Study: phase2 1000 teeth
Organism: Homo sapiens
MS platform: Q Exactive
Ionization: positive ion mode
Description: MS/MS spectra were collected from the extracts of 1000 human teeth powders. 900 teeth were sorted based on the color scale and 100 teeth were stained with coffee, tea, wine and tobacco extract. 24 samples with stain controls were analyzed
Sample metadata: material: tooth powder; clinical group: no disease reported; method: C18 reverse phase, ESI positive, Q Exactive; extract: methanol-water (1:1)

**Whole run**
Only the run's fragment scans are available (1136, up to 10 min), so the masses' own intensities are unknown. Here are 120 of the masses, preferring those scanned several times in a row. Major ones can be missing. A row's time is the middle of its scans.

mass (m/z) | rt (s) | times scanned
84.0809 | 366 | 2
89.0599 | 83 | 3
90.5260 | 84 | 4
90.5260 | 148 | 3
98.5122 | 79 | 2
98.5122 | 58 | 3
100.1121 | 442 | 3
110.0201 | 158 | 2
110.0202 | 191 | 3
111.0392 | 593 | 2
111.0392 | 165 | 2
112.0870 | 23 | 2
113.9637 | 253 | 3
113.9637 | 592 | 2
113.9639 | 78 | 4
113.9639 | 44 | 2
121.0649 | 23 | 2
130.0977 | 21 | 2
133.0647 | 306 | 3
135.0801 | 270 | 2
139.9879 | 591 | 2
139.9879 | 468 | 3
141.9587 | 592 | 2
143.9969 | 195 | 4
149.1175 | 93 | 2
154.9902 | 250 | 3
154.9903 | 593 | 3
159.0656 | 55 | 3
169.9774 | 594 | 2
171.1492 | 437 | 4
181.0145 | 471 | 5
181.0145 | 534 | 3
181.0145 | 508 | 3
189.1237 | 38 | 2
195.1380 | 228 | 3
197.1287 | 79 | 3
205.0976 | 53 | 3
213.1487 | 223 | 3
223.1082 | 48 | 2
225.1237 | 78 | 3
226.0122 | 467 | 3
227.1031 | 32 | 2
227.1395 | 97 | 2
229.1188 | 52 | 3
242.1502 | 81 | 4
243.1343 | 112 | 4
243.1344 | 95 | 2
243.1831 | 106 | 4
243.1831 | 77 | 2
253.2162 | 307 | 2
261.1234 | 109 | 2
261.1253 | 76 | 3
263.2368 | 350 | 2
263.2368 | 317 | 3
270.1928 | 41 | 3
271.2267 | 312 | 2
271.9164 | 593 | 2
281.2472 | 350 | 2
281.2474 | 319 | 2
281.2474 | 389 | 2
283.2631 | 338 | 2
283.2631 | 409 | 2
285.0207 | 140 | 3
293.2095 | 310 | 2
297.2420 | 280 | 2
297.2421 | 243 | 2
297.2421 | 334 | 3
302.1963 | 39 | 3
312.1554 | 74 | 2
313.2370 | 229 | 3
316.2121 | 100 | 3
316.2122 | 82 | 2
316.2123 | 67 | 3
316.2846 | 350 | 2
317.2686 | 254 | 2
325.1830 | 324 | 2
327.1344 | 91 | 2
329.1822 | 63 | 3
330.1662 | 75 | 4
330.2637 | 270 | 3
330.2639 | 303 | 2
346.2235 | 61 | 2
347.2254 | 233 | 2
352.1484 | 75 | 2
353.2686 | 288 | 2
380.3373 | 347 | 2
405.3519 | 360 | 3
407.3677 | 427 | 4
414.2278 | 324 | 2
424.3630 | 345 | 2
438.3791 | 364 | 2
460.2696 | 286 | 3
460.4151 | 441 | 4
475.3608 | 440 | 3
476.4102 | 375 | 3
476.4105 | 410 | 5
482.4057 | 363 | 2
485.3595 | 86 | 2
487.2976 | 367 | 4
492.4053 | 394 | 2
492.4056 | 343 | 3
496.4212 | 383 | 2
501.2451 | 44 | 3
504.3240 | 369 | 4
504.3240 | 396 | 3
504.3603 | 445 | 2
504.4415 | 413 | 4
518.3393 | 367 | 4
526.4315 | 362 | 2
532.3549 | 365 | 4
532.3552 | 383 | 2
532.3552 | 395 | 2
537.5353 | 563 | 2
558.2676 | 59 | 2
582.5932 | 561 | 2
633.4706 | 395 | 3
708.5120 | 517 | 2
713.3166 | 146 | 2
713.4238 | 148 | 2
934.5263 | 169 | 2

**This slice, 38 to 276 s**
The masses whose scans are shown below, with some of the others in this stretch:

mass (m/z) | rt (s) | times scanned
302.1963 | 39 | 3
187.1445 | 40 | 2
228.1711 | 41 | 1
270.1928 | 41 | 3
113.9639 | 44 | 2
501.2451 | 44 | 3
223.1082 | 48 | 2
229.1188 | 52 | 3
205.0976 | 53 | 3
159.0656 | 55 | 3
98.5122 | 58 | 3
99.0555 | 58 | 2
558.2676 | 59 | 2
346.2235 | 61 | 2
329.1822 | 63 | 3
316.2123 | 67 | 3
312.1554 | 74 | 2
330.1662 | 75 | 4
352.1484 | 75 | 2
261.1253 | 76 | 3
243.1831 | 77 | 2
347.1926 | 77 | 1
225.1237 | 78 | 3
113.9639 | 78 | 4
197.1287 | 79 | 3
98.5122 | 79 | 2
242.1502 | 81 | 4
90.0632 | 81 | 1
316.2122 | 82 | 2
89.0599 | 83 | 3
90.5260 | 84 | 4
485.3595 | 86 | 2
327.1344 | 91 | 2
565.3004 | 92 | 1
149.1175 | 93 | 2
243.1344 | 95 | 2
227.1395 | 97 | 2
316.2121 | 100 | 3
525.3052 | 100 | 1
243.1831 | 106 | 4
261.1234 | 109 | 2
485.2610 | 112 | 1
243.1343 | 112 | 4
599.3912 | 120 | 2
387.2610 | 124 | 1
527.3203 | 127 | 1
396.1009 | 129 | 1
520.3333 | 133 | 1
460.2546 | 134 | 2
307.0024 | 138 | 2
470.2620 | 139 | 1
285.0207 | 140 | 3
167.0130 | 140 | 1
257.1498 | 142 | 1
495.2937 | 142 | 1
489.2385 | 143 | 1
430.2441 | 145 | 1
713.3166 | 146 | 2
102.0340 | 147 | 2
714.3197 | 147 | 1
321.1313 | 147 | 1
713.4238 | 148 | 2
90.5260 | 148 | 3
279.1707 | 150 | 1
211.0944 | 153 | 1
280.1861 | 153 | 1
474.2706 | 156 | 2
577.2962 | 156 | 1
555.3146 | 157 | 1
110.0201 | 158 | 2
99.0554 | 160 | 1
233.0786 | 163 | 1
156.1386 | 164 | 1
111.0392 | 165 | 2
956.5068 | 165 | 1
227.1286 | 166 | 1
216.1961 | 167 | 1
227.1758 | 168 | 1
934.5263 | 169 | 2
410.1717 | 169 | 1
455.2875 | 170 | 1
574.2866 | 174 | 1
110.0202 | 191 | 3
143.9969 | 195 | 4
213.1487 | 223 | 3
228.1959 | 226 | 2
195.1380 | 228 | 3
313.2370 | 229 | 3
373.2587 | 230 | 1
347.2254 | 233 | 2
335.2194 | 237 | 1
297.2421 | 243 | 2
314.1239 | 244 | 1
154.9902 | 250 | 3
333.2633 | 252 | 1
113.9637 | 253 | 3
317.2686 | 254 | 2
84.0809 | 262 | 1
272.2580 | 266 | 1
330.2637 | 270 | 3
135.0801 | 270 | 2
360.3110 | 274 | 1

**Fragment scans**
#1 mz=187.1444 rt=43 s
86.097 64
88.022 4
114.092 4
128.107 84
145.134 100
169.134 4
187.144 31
N-(5-acetamidopentyl)acetamide, CC(=O)NCCCCCNC(C)=O; C9H18N2O2, [M+H]+. No standard was run.
Peak assignments: 86.097 = C5H12N+ loss of C4H7NO2; 128.107 = C7H14NO+ from *CCCCCNC(C)=O; 145.134 = C7H17N2O+ loss of C2H2O; 169.134 = C9H17N2O+ loss of H2O; 187.144 = C9H19N2O2+ precursor
Ranked candidates for C9H18N2O2 [M+H]+: N-(5-acetamidopentyl)acetamide, CC(=O)NCCCCCNC(C)=O, p=1.00; something else, p=0.00

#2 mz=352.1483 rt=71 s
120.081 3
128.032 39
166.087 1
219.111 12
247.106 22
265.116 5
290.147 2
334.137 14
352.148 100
Likely formula C14H23N3O6 ([M+Na]+, ion C14H23N3NaO6+).
Peak assignments: 120.081 = C8H10N+; 128.032 = C3H7NNaO3+; 219.111 = C10H16N2NaO2+ loss of C4H7NO4; 247.106 = C11H16N2NaO3+ loss of C3H7NO3; 265.116 = C11H18N2NaO4+ loss of C3H5NO2; 290.147 = C13H21N3NaO3+ loss of CH2O3; 334.137 = C14H21N3NaO5+ loss of H2O; 352.148 = C14H23N3NaO6+ precursor

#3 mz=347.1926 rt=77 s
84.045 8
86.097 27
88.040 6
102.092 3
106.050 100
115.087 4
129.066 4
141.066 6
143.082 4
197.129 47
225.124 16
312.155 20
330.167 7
Elutes with scan 2, and the two masses fit one molecule, C14H23N3O6, as [M+Na]+ there and [M+NH4]+ here. That would make the ion C14H27N4O6+.
Peak assignments: 84.045 = C4H6NO+; 86.097 = C5H12N+; 88.040 = C3H6NO2+; 106.050 = C3H8NO3+; 115.087 = C5H11N2O+; 129.066 = C5H9N2O2+; 141.066 = C6H9N2O2+; 197.129 = C10H17N2O2+ loss of C4H10N2O4; 225.124 = C11H17N2O3+ loss of C3H10N2O3; 312.155 = C14H22N3O5+ loss of H2O + NH3; 330.167 = C14H24N3O6+ loss of NH3
Ranked candidates: Gln-Ile-Ser, CCC(C)C(NC(=O)C(N)CCC(N)=O)C(=O)NC(CO)C(=O)O as [M+H]+, p=0.05; Gln-Leu-Ser, CC(C)CC(NC(=O)C(N)CCC(N)=O)C(=O)NC(CO)C(=O)O as [M+H]+, p=0.05; CC(C)CC(NC(=O)C1CCC(=O)N1)C(=O)NC(CO)C(=O)O as [M+NH4]+ (in silico), p=0.04; something else, p=0.86

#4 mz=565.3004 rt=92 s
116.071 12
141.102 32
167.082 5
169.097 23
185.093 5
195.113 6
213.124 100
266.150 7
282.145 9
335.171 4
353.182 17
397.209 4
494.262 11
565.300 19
By mass alone: 169.097 C8H13N2O2+, 141.102 C7H13N2O+, 116.071 C5H10NO2+.

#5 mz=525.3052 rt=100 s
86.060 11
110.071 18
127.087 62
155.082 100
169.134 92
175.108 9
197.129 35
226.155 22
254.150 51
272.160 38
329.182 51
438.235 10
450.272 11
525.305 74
Likely formula C24H40N6O7 ([M+H]+, ion C24H41N6O7+).
Peak assignments: 86.060 = C4H8NO+; 110.071 = C5H8N3+; 127.087 = C6H11N2O+; 155.082 = C7H11N2O2+; 169.134 = C9H17N2O+; 175.108 = C7H15N2O3+; 197.129 = C10H17N2O2+; 226.155 = C11H20N3O2+; 254.150 = C12H20N3O3+; 272.160 = C12H22N3O4+; 329.182 = C14H25N4O5+ loss of C10H16N2O2; 438.235 = C20H32N5O6+ loss of C4H9NO; 450.272 = C22H36N5O5+ loss of C2H5NO2; 525.305 = C24H41N6O7+ precursor
Ranked candidates for C24H40N6O7 [M+H]+: CC(C)C(NC(=O)C1CCCN1)C(=O)NCC(=O)N1CCCC1C(=O)NC(C(=O)NCC(=O)O)C(C)C (in silico), p=0.21; something else, p=0.79

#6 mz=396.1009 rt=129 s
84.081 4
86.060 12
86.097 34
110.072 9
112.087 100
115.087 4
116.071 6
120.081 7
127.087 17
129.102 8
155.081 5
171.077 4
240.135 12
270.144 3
Ranked ion formulas (unconfirmed): C20H18N3O4S+, score 0.62. The first would be C20H17N3O4S as [M+H]+. If C20H18N3O4S+: assigned product ions: 155.081 C7H11N2O2+, 127.087 C6H11N2O+, 120.081 C8H10N+, 116.071 C5H10NO2+, 112.087 C5H10N3+, 110.072 C5H8N3+, 86.060 C4H8NO+.

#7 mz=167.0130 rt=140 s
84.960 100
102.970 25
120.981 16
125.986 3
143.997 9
Likely inorganic or metal-containing ion.

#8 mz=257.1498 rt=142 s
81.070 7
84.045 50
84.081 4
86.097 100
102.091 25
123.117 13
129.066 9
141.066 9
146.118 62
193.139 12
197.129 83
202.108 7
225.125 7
Likely formula C12H20N2O4 ([M+H]+, ion C12H21N2O4+).
Peak assignments: 81.070 = C6H9+ loss of C6H12N2O4; 84.045 = C4H6NO+ loss of C8H15NO3; 86.097 = C5H12N+ loss of C7H9NO4; 102.091 = C5H12NO+ loss of C7H9NO3; 123.117 = C9H15+ loss of C3H6N2O4; 129.066 = C5H9N2O2+ loss of C7H12O2; 141.066 = C6H9N2O2+ loss of C6H12O2; 146.118 = C7H16NO2+ loss of C5H5NO2; 197.129 = C10H17N2O2+ loss of C2H4O2; 202.108 = C9H16NO4+ loss of C3H5N; 225.125 = C11H17N2O3+ loss of CH4O
Ranked candidates for C12H20N2O4 [M+H]+: Pyroglutamylleucine methyl ester, COC(=O)C(CC(C)C)NC(=O)C1CCC(=O)N1, p=0.18; something else, p=0.82

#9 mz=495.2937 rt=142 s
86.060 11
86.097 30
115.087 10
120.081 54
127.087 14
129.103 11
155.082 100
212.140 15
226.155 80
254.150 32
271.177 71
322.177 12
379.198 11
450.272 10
Likely formula C23H38N6O6 ([M+H]+, ion C23H39N6O6+).
Peak assignments: 86.060 = C4H8NO+; 86.097 = C5H12N+; 115.087 = C5H11N2O+; 120.081 = C8H10N+; 127.087 = C6H11N2O+; 129.103 = C6H13N2O+; 155.082 = C7H11N2O2+; 212.140 = C10H18N3O2+; 226.155 = C11H20N3O2+; 254.150 = C12H20N3O3+; 271.177 = C12H23N4O3+; 322.177 = C16H24N3O4+ loss of C7H15N3O2; 379.198 = C18H27N4O5+ loss of C5H12N2O; 450.272 = C22H36N5O5+ loss of CH3NO

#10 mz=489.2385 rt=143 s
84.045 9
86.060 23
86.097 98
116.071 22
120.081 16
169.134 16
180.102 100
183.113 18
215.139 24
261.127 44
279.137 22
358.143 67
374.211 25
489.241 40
By mass alone: 169.134 C9H17N2O+, 120.081 C8H10N+, 116.071 C5H10NO2+, 86.097 C5H12N+, 86.060 C4H8NO+, 84.045 C4H6NO+.

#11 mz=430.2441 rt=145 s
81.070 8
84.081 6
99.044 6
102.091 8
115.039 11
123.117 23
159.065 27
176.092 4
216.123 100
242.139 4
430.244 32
Likely COC(=O)CCC(=O)OCCN1C(C)(C)CC(OC(=O)CCC(=O)OC)CC1(C)C (C21H35NO8, [M+H]+).
Peak assignments: 81.070 = C6H9+; 84.081 = C5H10N+ tetrahydropyridinium (piperidine type); 99.044 = C5H7O2+; 102.091 = C5H12NO+; 115.039 = C5H7O3+ from *C(=O)CCC(=O)OC; 123.117 = C9H15+; 159.065 = C7H11O4+ from *CCOC(=O)CCC(=O)OC; 216.123 = C10H18NO4+; 242.139 = C12H20NO4+ loss of C9H16O4; 430.244 = C21H36NO8+ precursor
Ranked candidates for C21H35NO8 [M+H]+: COC(=O)CCC(=O)OCCN1C(C)(C)CC(OC(=O)CCC(=O)OC)CC1(C)C, p=0.78; something else, p=0.22

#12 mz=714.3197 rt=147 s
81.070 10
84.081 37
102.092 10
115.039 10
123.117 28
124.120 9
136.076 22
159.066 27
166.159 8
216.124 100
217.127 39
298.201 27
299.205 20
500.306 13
By mass alone: 166.159 C11H20N+, 159.066 C7H11O4+, 136.076 C8H10NO+, 123.117 C9H15+, 115.039 C5H7O3+, 102.092 C5H12NO+, 84.081 C5H10N+, 81.070 C6H9+.

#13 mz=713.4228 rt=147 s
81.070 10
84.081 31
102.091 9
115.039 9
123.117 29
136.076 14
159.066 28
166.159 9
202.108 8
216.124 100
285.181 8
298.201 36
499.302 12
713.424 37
Best ion formula, uncertain: C36H61N2O12+.
Peak assignments: 81.070 = C6H9+; 84.081 = C5H10N+; 102.091 = C5H12NO+; 115.039 = C5H7O3+; 123.117 = C9H15+; 136.076 = C8H10NO+; 159.066 = C7H11O4+; 166.159 = C11H20N+; 202.108 = C9H16NO4+; 216.124 = C10H18NO4+; 285.181 = C14H25N2O4+; 298.201 = C16H28NO4+; 499.302 = C25H43N2O8+; 713.424 = C36H61N2O12+ precursor

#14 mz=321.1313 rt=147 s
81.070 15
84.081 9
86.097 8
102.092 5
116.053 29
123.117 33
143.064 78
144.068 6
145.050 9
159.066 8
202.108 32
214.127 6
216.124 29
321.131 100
By mass alone: 123.117 C9H15+, 102.092 C5H12NO+, 86.097 C5H12N+, 84.081 C5H10N+, 81.070 C6H9+.

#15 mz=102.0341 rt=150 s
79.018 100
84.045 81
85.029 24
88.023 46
Unknown.

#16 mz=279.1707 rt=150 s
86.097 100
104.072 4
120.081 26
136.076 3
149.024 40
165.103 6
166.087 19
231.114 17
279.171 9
Composition C15H23N2O3+; not identified further.
Peak assignments: 86.097 = C5H12N+ loss of C10H11NO3; 104.072 = C4H10NO2+ loss of C11H13NO; 120.081 = C8H10N+ loss of C7H13NO3; 149.024 = C8H5O3+ loss of C7H18N2; 165.103 = C9H13N2O+ loss of C6H10O2; 166.087 = C9H12NO2+ loss of C6H11NO; 231.114 = C13H15N2O2+; 279.171 = C15H23N2O3+ precursor

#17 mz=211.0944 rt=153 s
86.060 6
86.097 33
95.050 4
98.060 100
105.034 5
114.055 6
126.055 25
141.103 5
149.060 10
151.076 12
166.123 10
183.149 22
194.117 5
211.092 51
By mass alone: 86.060 C4H8NO+.

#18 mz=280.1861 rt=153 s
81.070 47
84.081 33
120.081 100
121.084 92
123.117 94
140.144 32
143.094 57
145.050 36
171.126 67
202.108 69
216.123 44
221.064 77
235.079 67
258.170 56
By mass alone: 140.144 C9H18N+, 123.117 C9H15+, 120.081 C8H10N+, 84.081 C5H10N+, 81.070 C6H9+.

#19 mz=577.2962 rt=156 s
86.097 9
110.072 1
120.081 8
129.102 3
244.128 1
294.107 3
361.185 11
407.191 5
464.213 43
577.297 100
Likely formula C25H42N6O8 ([M+Na]+, ion C25H42N6NaO8+).
Peak assignments: 86.097 = C5H12N+; 120.081 = C8H10N+; 129.102 = C6H13N2O+; 294.107 = C11H17N3NaO5+; 577.297 = C25H42N6NaO8+ precursor

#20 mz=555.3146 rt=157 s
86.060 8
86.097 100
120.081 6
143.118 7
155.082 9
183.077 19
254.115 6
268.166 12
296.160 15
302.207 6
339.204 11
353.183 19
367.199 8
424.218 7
Appears at about the same time as scan 19, and the two masses fit one molecule, C25H42N6O8, as [M+Na]+ there and [M+H]+ here. That would make the ion C25H43N6O8+.
Peak assignments: 86.060 = C4H8NO+; 86.097 = C5H12N+; 120.081 = C8H10N+; 143.118 = C7H15N2O+; 155.082 = C7H11N2O2+; 183.077 = C8H11N2O3+; 254.115 = C11H16N3O4+; 268.166 = C13H22N3O3+; 302.207 = C14H28N3O4+; 339.204 = C16H27N4O4+; 353.183 = C16H25N4O5+; 367.199 = C17H27N4O5+ loss of C8H16N2O3; 424.218 = C19H30N5O6+ loss of C6H13NO2

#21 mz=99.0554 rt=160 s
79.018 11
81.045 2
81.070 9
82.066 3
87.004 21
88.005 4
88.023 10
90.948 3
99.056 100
Composition C4H7N2O+; not identified further. A better scan would help confirm this.

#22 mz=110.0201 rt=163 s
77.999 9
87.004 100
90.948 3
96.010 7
Likely inorganic or metal-containing ion.

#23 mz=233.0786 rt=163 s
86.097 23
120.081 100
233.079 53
Ranked ion formulas (unconfirmed): C9H17N2OS2+, score 0.25. By mass alone: 86.097 C5H12N+.

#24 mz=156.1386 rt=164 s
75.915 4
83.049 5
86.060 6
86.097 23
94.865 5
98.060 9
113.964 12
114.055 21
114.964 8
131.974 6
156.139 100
Likely formula C9H17NO ([M+H]+, ion C9H18NO+).

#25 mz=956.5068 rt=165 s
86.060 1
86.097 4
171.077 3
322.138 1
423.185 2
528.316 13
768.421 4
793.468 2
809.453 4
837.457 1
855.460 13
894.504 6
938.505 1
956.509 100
By mass alone: 86.097 C5H12N+, 86.060 C4H8NO+.

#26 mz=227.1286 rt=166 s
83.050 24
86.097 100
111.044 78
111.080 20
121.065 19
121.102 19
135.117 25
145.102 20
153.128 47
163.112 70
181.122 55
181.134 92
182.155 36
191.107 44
Neutral losses: 2 H2O to 191.107, CH2O2 + H2O to 163.112, C2H2O3 to 153.128. By mass alone: 163.112 C11H15O+, 153.128 C10H17O+, 135.117 C10H15+, 121.102 C9H13+, 121.065 C8H9O+, 111.080 C7H11O+, 111.044 C6H7O2+, 86.097 C5H12N+, 83.050 C5H7O+.

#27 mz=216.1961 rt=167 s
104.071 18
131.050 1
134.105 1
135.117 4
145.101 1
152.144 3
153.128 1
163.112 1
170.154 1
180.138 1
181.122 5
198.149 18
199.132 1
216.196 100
Composition C12H26NO2+; not identified further.
Peak assignments: 104.071 = C4H10NO2+ loss of C8H16; 135.117 = C10H15+; 152.144 = C10H18N+; 153.128 = C10H17O+; 170.154 = C10H20NO+ loss of C2H6O; 216.196 = C12H26NO2+ precursor

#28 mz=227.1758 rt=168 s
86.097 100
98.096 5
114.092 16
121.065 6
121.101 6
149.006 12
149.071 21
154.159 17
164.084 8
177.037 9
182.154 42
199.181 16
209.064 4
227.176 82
Likely formula C12H22N2O2 ([M+H]+, ion C12H23N2O2+).
Peak assignments: 86.097 = C5H12N+ loss of C7H11NO2; 98.096 = C6H12N+ loss of C6H11NO2; 114.092 = C6H12NO+ loss of C6H11NO; 121.065 = C8H9O+; 121.101 = C9H13+ loss of C3H10N2O2; 154.159 = C10H20N+ loss of C2H3NO2; 182.154 = C11H20NO+ loss of CH3NO; 199.181 = C11H23N2O+ loss of CO; 227.176 = C12H23N2O2+ precursor
Ranked candidates for C12H22N2O2 [M+H]+: Cyclo(L-leucyl-leucyl), CC(C)CC1NC(=O)C(CC(C)C)NC1=O, p=0.41; Cyclo-(Leu-Ile), CCC(C)C1N=C(O)C(CC(C)C)N=C1O, p=0.07; cyclo(L-isoleucyl-isoleucyl), CCC(C)C1NC(=O)C(C(C)CC)NC1=O, p=0.06; something else, p=0.46

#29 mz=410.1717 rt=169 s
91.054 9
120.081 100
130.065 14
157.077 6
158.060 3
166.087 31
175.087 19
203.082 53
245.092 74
Likely formula C22H23N3O5 ([M+H]+, ion C22H24N3O5+).
Peak assignments: 91.054 = C7H7+; 120.081 = C8H10N+; 130.065 = C9H8N+; 157.077 = C10H9N2+; 166.087 = C9H12NO2+; 175.087 = C10H11N2O+; 203.082 = C11H11N2O2+; 245.092 = C13H13N2O3+ loss of C9H11NO2
Ranked candidates for C22H23N3O5 [M+H]+: O=C(CC1NC(=O)C(Cc2ccccc2)NC1=O)NC(Cc1ccccc1)C(=O)O (in silico), p=0.17; something else, p=0.83

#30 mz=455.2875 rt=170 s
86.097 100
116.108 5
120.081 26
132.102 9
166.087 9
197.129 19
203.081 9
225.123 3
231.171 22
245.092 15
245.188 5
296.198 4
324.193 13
Likely formula C22H38N4O6 ([M+H]+, ion C22H39N4O6+).
Peak assignments: 86.097 = C5H12N+; 116.108 = C6H14NO+; 120.081 = C8H10N+; 132.102 = C6H14NO2+; 166.087 = C9H12NO2+; 197.129 = C10H17N2O2+; 203.081 = C11H11N2O2+; 231.171 = C11H23N2O3+; 245.092 = C13H13N2O3+; 324.193 = C16H26N3O4+ loss of C6H13NO2

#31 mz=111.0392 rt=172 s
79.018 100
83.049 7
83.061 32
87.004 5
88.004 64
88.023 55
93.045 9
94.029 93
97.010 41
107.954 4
Unassigned.

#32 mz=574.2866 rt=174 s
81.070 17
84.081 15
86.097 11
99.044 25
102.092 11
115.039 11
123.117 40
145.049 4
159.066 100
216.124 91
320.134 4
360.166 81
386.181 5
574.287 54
Best ion formula, uncertain: C27H44NO12+.
Peak assignments: 81.070 = C6H9+; 84.081 = C5H10N+; 86.097 = C5H12N+; 99.044 = C5H7O2+; 102.092 = C5H12NO+; 115.039 = C5H7O3+; 123.117 = C9H15+; 145.049 = C6H9O4+; 159.066 = C7H11O4+; 216.124 = C10H18NO4+; 320.134 = C13H22NO8+; 360.166 = C16H26NO8+; 386.181 = C18H28NO8+ loss of C9H16O4; 574.287 = C27H44NO12+ precursor

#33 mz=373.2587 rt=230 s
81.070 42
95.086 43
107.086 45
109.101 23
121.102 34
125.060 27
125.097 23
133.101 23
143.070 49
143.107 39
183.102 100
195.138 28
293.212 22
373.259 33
Likely formula C20H36O6 ([M+H]+, ion C20H37O6+).
Peak assignments: 81.070 = C6H9+; 95.086 = C7H11+; 107.086 = C8H11+; 109.101 = C8H13+; 121.102 = C9H13+; 125.060 = C7H9O2+; 125.097 = C8H13O+; 133.101 = C10H13+; 143.070 = C7H11O3+; 143.107 = C8H15O2+; 183.102 = C10H15O3+ loss of C10H22O3; 195.138 = C12H19O2+ loss of C8H18O4; 293.212 = C18H29O3+; 373.259 = C20H37O6+ precursor
Ranked candidates for C20H36O6 [M+H]+: CCC1OC(=O)C(C)C(O)C(C)C(O)C(C)CC(C)C(=O)CC(O)C1C, p=0.08; CCC1CC(O)C(C)C(=O)C(C)CC(C)C(O)C(C)C(O)C(C)C(=O)O1, p=0.04; CCC1OC(=O)C(C)C(O)C(C)C(O)CCC(C)C(=O)C(C)C(O)C1C, p=0.03; something else, p=0.85

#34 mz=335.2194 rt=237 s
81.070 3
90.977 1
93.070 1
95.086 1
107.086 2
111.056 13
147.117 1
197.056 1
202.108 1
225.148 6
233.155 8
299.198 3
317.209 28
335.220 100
Composition C18H32NaO4+; not identified further. This ion alone may not settle the call.
Peak assignments: 81.070 = C6H9+; 95.086 = C7H11+; 107.086 = C8H11+; 225.148 = C13H21O3+ loss of C5H11NaO; 233.155 = C15H21O2+; 317.209 = C18H30NaO3+ loss of H2O; 335.220 = C18H32NaO4+ precursor

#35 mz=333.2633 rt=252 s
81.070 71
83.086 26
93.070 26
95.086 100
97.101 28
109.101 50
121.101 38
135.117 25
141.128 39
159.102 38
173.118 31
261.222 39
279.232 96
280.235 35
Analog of 8-hydroxy-8-(3-octyloxiran-2-yl)octanoic acid (CCCCCCCCC1OC1C(O)CCCCCCC(=O)O); mass difference +18.0106, +H2O. Ion formula C18H37O5+. The formula is firmer than the structure.
Peak assignments: 81.070 = C6H9+; 83.086 = C6H11+; 93.070 = C7H9+; 95.086 = C7H11+; 97.101 = C7H13+; 109.101 = C8H13+; 121.101 = C9H13+; 135.117 = C10H15+; 141.128 = C9H17O+ loss of C9H20O4; 261.222 = C18H29O+; 279.232 = C18H31O2+ loss of 3 H2O

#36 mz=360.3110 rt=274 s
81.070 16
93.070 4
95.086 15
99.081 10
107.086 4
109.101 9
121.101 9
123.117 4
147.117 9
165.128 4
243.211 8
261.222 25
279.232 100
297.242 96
Likely formula C20H38O4 ([M+NH4]+, ion C20H42NO4+). Class: Fatty Acyls.
Peak assignments: 81.070 = C6H9+; 95.086 = C7H11+; 99.081 = C6H11O+; 107.086 = C8H11+; 109.101 = C8H13+; 121.101 = C9H13+; 123.117 = C9H15+; 147.117 = C11H15+; 243.211 = C18H27+; 261.222 = C18H29O+; 279.232 = C18H31O2+; 297.242 = C18H33O3+

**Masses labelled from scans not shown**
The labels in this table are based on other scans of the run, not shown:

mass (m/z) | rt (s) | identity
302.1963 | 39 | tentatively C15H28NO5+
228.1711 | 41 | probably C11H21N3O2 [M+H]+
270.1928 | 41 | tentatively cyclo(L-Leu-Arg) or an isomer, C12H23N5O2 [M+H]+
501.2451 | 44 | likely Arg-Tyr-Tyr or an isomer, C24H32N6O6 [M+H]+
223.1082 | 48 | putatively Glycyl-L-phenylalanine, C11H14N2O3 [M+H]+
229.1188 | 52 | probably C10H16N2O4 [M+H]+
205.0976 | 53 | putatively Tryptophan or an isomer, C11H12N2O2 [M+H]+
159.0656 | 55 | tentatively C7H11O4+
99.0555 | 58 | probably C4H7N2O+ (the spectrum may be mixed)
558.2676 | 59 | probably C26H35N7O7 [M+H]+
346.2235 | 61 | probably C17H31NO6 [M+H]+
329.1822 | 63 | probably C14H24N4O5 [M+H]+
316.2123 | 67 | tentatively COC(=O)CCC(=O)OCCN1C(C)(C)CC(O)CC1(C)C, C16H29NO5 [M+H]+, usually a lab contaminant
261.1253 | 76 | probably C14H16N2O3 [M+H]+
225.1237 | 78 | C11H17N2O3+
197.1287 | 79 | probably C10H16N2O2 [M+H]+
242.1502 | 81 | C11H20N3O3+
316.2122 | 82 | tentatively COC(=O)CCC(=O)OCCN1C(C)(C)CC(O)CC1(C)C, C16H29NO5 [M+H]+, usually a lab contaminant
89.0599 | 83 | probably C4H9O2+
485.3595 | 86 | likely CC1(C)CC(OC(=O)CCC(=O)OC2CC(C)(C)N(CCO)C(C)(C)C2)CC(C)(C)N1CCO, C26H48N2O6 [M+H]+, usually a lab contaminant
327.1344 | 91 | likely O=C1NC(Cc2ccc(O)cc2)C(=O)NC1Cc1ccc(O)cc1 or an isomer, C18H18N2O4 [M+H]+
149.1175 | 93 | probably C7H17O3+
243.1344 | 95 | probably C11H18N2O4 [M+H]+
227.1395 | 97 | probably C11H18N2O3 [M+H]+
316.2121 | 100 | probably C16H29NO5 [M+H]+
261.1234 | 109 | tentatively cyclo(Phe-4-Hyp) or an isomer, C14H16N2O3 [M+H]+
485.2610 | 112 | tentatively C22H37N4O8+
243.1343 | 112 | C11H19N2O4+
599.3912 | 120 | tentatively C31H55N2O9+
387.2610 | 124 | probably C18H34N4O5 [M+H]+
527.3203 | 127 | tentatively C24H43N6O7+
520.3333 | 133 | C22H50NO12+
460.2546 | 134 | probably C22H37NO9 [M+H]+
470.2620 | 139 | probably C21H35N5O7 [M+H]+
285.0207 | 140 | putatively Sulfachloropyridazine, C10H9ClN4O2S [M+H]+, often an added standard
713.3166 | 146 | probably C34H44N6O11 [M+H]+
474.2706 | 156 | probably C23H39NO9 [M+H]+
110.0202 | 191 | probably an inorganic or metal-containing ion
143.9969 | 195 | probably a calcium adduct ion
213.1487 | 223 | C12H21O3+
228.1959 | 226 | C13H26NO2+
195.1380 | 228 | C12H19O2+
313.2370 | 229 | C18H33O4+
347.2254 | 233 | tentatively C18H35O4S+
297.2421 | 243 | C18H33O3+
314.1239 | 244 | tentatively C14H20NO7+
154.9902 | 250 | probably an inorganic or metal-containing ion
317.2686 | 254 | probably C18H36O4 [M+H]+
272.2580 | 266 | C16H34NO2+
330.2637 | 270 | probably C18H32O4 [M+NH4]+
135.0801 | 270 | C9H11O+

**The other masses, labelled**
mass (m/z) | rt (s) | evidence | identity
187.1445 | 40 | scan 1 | N-(5-acetamidopentyl)acetamide, C9H18N2O2 [M+H]+
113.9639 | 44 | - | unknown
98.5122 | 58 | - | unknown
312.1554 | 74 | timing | probably [M+H-H2O]+ of the molecule that gives 347.1926 (C14H23N3O6)
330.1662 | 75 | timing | probably [M+H]+ of the molecule that gives 347.1926 (C14H23N3O6)
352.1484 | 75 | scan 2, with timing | probably [M+Na]+ of the molecule that gives 347.1926 (C14H23N3O6)
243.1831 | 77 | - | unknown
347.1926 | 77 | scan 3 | probably C14H23N3O6 [M+NH4]+
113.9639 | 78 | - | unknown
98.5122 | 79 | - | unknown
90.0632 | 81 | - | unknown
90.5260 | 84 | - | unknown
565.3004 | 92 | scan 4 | unknown
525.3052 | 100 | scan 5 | probably C24H40N6O7 [M+H]+
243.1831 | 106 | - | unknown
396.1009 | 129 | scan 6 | unknown
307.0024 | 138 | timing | probably [M+Na]+ of the molecule that gives 285.0207 (putatively Sulfachloropyridazine), often an added standard
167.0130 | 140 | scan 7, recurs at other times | probably an inorganic or metal-containing ion (perhaps background, or a peak's tail)
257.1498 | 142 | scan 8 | probably C12H20N2O4 [M+H]+
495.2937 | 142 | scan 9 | probably C23H38N6O6 [M+H]+
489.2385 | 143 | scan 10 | unknown
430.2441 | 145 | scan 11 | likely COC(=O)CCC(=O)OCCN1C(C)(C)CC(OC(=O)CCC(=O)OC)CC1(C)C, C21H35NO8 [M+H]+, usually a lab contaminant
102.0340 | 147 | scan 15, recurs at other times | unknown (perhaps background, or a peak's tail)
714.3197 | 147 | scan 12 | unknown
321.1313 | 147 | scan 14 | unknown
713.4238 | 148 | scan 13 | tentatively C36H61N2O12+
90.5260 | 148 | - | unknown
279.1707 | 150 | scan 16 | C15H23N2O3+
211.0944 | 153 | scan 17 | unknown
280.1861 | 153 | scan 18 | unknown
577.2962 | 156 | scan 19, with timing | probably [M+Na]+ of the molecule that gives 555.3146 (C25H42N6O8)
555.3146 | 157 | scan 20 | probably C25H42N6O8 [M+H]+
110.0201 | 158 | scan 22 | probably an inorganic or metal-containing ion
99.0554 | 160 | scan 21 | probably C4H7N2O+
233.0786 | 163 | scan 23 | unknown
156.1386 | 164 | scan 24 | probably C9H17NO [M+H]+
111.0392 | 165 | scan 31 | unknown
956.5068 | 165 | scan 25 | unknown
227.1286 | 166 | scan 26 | unknown
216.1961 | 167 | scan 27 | C12H26NO2+
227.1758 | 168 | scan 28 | probably C12H22N2O2 [M+H]+
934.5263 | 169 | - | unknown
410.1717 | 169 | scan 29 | probably C22H23N3O5 [M+H]+
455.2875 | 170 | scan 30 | probably C22H38N4O6 [M+H]+
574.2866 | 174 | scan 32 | tentatively C27H44NO12+
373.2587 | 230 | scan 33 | probably C20H36O6 [M+H]+
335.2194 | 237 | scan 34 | probably C18H32NaO4+
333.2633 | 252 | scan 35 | C18H37O5+
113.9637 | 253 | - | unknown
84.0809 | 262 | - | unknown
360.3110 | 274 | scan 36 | probably C20H38O4 [M+NH4]+

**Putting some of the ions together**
- At 77 s, 4 masses probably come from one molecule, C14H23N3O6: 347.1926 [M+NH4]+, 330.1662 [M+H]+, 352.1484 [M+Na]+ and 312.1554 [M+H-H2O]+.
- At 140 s, 2 masses probably come from one molecule, putatively Sulfachloropyridazine (C10H9ClN4O2S), often an added standard: 285.0207 [M+H]+ and 307.0024 [M+Na]+.
- At 157 s, 2 masses probably come from one molecule, C25H42N6O8: 555.3146 [M+H]+ and 577.2962 [M+Na]+.